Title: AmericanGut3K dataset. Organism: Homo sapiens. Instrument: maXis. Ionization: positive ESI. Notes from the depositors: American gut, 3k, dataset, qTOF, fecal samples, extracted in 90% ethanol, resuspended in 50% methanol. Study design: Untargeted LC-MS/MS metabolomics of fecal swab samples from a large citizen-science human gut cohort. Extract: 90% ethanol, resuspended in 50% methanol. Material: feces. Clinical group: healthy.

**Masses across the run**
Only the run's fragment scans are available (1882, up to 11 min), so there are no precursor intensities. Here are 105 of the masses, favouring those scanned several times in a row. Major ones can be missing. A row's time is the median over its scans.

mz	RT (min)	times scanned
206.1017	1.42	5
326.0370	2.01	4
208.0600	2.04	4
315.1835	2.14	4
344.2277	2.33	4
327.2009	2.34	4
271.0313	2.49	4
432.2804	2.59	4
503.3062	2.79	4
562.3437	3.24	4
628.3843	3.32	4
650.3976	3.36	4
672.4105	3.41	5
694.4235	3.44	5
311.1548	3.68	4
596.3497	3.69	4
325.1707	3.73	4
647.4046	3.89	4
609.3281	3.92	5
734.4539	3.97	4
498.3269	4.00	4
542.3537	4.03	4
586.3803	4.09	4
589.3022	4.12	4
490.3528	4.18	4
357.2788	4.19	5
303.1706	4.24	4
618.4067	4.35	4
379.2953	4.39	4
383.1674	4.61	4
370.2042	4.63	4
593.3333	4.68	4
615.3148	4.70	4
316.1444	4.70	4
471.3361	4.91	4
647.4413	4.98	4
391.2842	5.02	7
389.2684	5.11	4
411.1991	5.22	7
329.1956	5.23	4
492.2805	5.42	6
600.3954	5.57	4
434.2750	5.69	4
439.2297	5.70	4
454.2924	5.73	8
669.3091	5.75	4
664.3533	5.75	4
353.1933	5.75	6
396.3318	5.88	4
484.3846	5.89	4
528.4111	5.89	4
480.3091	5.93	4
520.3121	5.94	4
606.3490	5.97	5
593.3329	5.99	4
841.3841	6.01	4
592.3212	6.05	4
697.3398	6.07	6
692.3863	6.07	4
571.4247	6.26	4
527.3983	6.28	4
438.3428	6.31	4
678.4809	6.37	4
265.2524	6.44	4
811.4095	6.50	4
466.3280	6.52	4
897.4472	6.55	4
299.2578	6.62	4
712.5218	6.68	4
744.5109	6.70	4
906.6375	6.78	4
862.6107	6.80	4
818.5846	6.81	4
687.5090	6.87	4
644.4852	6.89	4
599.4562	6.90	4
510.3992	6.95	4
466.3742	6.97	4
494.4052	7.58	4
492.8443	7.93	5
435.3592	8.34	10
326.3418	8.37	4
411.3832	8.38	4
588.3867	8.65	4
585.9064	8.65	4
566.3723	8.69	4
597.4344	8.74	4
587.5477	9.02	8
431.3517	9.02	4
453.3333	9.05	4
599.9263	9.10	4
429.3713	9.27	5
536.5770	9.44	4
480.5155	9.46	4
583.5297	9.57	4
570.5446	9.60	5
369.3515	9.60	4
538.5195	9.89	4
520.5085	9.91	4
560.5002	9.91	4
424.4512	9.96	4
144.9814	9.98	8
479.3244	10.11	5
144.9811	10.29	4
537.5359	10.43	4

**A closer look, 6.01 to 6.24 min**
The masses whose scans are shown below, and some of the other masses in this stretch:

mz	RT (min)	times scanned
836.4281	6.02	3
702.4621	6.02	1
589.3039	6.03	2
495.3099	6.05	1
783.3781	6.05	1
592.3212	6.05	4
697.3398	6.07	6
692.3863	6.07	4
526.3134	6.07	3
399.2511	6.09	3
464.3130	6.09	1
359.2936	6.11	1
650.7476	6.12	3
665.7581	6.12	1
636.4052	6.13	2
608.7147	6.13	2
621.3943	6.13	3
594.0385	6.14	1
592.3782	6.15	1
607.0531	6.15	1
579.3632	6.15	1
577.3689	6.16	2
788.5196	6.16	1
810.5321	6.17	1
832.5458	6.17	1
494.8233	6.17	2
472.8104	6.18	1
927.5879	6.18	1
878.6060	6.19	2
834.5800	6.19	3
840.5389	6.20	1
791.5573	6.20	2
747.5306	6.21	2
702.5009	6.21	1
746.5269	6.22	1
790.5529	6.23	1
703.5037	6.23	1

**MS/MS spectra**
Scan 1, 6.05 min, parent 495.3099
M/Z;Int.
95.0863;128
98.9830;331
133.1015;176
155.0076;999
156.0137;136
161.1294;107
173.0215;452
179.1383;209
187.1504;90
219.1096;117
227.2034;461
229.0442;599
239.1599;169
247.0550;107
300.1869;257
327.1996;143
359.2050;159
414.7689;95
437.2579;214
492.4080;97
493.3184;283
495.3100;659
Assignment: Ion formula probably C24H48O8P+. This scan alone may not settle the call. Much of the strong signal is not assigned to this ion.

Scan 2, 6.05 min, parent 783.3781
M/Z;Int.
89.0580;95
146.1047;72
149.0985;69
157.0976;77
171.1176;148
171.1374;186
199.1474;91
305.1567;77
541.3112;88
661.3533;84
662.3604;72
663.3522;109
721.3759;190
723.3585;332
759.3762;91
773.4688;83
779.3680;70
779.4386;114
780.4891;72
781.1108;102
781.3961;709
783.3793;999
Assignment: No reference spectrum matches. No formula scored well. Precursor loses C2H4O2 to 723.3585. By mass alone: 171.1176 C13H15+.

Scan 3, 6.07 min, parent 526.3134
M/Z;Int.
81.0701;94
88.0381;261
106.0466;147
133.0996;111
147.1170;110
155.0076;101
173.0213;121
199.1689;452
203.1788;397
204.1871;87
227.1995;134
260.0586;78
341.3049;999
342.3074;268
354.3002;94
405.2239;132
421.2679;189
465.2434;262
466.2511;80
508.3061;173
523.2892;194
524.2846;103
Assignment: Likely the lipid LPS 18:0 (C24H48NO9P, [M+H]+). Estimated probability 0.89.
Peak assignments: 81.0701 = C6H9+; 88.0381 = C3H6NO2+; 147.1170 = C11H15+; 173.0213 = C3H10O6P+; 199.1689 = C12H23O2+; 203.1788 = C15H23+; 227.1995 = C14H27O2+; 341.3049 = C21H41O3+; 354.3002 = C21H40NO3+; 405.2239 = C16H38O9P+; 421.2679 = C21H42O6P+

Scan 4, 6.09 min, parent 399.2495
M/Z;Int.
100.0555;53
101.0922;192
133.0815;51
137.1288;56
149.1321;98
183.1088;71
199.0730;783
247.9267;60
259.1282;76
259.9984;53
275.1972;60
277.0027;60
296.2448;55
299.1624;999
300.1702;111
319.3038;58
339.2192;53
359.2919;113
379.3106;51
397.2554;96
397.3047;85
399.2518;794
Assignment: [M+H]+ of C18H39O7P; best candidate, uncertain: Tri(butoxyethyl)phosphate, CCCCOCCOP(=O)(OCCOCCCC)OCCOCCCC. Estimated probability 0.57.
Peak assignments: 149.1321 = C11H17+; 199.0730 = C6H16O5P+; 299.1624 = C12H28O6P+; 399.2518 = C18H40O7P+ precursor
Candidates for C18H39O7P [M+H]+, with the chance of each: Tri(butoxyethyl)phosphate, CCCCOCCOP(=O)(OCCOCCCC)OCCOCCCC, p=0.73; tris[1-(2-methylpropoxy)ethyl] phosphate, CC(C)COC(C)OP(=O)(OC(C)OCC(C)C)OC(C)OCC(C)C, p=0.04; something else, p=0.23

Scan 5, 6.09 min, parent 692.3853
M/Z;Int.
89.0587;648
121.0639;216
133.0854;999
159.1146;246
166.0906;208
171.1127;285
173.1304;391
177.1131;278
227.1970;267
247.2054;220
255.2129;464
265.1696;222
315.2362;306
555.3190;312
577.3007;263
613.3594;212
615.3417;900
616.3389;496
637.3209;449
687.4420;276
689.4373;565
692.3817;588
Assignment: Ion formula probably C33H58NO14+.

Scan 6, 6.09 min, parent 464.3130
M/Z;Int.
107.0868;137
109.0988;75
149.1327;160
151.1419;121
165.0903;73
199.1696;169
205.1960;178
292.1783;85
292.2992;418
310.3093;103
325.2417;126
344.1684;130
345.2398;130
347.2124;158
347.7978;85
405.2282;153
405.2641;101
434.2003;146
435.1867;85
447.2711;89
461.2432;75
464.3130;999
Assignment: Ion formula C23H47NO6P+; adduct and structure open. This scan alone may not settle the call.

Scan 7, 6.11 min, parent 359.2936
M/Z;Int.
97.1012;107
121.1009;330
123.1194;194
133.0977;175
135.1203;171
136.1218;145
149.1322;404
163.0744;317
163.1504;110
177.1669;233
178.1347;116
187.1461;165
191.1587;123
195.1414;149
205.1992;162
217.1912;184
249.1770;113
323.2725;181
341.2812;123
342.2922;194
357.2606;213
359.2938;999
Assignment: Ion formula C24H39O2+; adduct and structure open.

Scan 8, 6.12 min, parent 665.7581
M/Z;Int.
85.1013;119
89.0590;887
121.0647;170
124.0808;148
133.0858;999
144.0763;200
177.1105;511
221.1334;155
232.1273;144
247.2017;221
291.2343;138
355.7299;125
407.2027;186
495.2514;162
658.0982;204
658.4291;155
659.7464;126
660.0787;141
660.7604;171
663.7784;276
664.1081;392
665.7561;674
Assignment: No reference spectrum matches. No formula scored well. By mass alone: 89.0590 C4H9O2+, 85.1013 C6H13+.

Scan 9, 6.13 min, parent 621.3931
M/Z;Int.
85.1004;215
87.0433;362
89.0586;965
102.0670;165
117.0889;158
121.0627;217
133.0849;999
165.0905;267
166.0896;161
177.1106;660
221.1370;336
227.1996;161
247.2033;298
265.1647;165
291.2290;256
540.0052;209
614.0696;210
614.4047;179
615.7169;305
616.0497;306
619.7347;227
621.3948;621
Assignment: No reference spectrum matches. No formula scored well. By mass alone: 89.0586 C4H9O2+, 87.0433 C4H7O2+, 85.1004 C6H13+.

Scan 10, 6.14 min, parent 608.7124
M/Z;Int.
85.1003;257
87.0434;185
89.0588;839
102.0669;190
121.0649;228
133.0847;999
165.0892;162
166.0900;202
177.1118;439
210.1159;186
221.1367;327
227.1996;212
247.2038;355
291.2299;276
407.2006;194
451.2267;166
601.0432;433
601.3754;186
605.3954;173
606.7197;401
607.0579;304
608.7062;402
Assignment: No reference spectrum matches. No formula scored well. By mass alone: 121.0649 C8H9O+, 89.0588 C4H9O2+, 87.0434 C4H7O2+, 85.1003 C6H13+.

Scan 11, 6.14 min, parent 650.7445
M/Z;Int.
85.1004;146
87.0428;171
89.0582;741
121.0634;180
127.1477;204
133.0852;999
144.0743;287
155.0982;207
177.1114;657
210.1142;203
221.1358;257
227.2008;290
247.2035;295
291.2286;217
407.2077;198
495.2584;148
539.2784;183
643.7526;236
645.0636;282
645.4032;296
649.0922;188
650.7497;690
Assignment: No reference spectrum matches. No formula scored well. By mass alone: 127.1477 C9H19+, 87.0428 C4H7O2+, 85.1004 C6H13+.

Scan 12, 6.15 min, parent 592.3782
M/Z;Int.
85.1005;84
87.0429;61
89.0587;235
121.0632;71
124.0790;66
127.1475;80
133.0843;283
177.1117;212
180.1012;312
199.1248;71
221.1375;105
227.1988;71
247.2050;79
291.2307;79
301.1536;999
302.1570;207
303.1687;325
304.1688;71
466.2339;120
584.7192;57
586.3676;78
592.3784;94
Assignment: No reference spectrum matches. No formula scored well. By mass alone: 127.1475 C9H19+, 89.0587 C4H9O2+, 87.0429 C4H7O2+, 85.1005 C6H13+.

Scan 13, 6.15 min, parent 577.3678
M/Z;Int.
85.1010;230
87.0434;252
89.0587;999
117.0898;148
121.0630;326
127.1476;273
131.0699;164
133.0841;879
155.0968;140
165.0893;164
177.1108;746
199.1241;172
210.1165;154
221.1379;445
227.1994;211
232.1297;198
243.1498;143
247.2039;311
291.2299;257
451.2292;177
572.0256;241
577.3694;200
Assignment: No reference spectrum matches. No formula scored well. By mass alone: 127.1476 C9H19+, 89.0587 C4H9O2+, 87.0434 C4H7O2+, 85.1010 C6H13+.

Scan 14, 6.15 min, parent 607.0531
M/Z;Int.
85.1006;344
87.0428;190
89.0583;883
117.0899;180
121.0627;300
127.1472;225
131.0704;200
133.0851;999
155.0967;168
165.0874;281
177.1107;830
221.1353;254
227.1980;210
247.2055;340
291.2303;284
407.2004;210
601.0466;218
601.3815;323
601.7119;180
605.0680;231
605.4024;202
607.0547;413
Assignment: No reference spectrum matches. No formula scored well. By mass alone: 131.0704 C6H11O3+, 127.1472 C9H19+, 87.0428 C4H7O2+, 85.1006 C6H13+.

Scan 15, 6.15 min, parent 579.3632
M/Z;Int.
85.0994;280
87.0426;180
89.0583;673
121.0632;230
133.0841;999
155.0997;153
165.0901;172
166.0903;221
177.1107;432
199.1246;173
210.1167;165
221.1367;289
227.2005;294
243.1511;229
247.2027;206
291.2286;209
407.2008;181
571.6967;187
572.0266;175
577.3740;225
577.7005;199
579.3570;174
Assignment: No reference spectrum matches. No formula scored well.

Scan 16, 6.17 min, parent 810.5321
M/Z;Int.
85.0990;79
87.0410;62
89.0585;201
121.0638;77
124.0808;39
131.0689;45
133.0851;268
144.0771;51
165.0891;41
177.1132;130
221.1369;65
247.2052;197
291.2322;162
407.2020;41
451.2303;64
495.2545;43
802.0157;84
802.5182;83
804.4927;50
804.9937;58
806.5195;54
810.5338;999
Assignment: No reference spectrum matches. No formula scored well. By mass alone: 89.0585 C4H9O2+.

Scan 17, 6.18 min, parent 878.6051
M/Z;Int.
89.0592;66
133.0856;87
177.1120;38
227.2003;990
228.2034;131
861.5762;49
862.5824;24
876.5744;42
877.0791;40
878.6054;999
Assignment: Likely CCCCCCCCCCCC(=O)OCCOCCOCCOCCOCCOCCOCCOCCOCCOCCOCCOCCOCCOCCOCCO or a close isomer (C42H84O17, [M+NH4]+). Estimated probability 0.76.
Peak assignments: 89.0592 = C4H9O2+; 133.0856 = C6H13O3+; 227.2003 = C14H27O2+; 861.5762 = C42H85O17+; 878.6054 = C42H88NO17+ precursor

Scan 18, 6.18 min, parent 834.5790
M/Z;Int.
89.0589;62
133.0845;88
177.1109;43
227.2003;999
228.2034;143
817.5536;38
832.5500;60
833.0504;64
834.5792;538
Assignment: Likely CCCCCCCCCCCC(=O)OCCOCCOCCOCCOCCOCCOCCOCCOCCOCCOCCOCCOCCOCCO or a close isomer (C40H80O16, [M+NH4]+). Estimated probability 0.76.
Peak assignments: 89.0589 = C4H9O2+; 177.1109 = C8H17O4+; 227.2003 = C14H27O2+; 834.5792 = C40H84NO16+ precursor

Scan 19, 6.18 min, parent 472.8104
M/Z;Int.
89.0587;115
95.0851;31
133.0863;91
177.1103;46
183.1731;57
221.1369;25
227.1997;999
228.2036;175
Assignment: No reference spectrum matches. No formula scored well. By mass alone: 133.0863 C6H13O3+, 89.0587 C4H9O2+.

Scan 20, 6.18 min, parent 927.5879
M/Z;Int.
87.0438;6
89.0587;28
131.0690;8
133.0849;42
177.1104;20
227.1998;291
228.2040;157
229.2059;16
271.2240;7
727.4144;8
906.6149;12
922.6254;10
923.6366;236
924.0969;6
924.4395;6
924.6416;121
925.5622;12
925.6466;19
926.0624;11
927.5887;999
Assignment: Ion formula probably C44H88NaO18+. This scan alone may not settle the call.

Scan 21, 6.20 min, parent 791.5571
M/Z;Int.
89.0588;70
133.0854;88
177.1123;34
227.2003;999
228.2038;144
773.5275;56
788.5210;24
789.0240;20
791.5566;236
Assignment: [M+NH4]+ of C38H76O15; a weak lead is CCCCCCCCCCCC(=O)OCCOCCOCCOCCOCCOCCOCCOCCOCCOCCOCCOCCOCCO or something close to it. What was isolated is the M+1 isotope of that ion. Estimated probability 0.63.

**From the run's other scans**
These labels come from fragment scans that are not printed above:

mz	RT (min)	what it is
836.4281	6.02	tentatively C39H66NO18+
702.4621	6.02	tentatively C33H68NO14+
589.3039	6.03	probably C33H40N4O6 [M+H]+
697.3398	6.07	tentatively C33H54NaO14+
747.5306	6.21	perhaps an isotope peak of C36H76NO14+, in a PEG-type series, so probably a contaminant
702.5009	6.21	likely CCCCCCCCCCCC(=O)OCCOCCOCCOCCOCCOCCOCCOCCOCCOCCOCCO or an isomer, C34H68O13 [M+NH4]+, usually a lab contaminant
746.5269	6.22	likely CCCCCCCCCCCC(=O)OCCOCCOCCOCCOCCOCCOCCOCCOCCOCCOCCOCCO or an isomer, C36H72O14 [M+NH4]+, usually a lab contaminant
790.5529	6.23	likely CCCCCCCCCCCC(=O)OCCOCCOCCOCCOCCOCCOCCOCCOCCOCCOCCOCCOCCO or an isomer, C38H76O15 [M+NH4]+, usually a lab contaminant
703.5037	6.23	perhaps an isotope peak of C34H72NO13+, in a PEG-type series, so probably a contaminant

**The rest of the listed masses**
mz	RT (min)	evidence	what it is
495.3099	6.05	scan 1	tentatively C24H48O8P+ (the spectrum may be mixed)
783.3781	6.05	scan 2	not assigned
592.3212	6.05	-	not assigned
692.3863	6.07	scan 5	tentatively C33H58NO14+
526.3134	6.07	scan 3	likely LPS 18:0, C24H48NO9P [M+H]+
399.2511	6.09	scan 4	tentatively Tri(butoxyethyl)phosphate, C18H39O7P [M+H]+, usually a lab contaminant
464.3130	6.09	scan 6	probably C23H47NO6P+
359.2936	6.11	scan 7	probably C24H39O2+
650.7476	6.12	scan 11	not assigned
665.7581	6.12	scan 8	not assigned
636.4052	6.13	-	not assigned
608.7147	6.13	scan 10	not assigned
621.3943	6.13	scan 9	not assigned
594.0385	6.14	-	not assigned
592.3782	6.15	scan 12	not assigned
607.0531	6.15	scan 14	not assigned
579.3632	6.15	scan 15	not assigned
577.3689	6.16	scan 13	not assigned
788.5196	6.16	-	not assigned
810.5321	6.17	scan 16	not assigned
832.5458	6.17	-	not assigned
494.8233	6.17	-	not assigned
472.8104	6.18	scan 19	not assigned
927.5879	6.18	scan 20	tentatively C44H88NaO18+
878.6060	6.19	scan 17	likely CCCCCCCCCCCC(=O)OCCOCCOCCOCCOCCOCCOCCOCCOCCOCCOCCOCCOCCOCCOCCO or an isomer, C42H84O17 [M+NH4]+, usually a lab contaminant
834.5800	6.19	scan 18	likely CCCCCCCCCCCC(=O)OCCOCCOCCOCCOCCOCCOCCOCCOCCOCCOCCOCCOCCOCCO or an isomer, C40H80O16 [M+NH4]+, usually a lab contaminant
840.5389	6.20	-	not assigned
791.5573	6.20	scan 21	perhaps an isotope peak of C38H80NO15+, in a PEG-type series, so probably a contaminant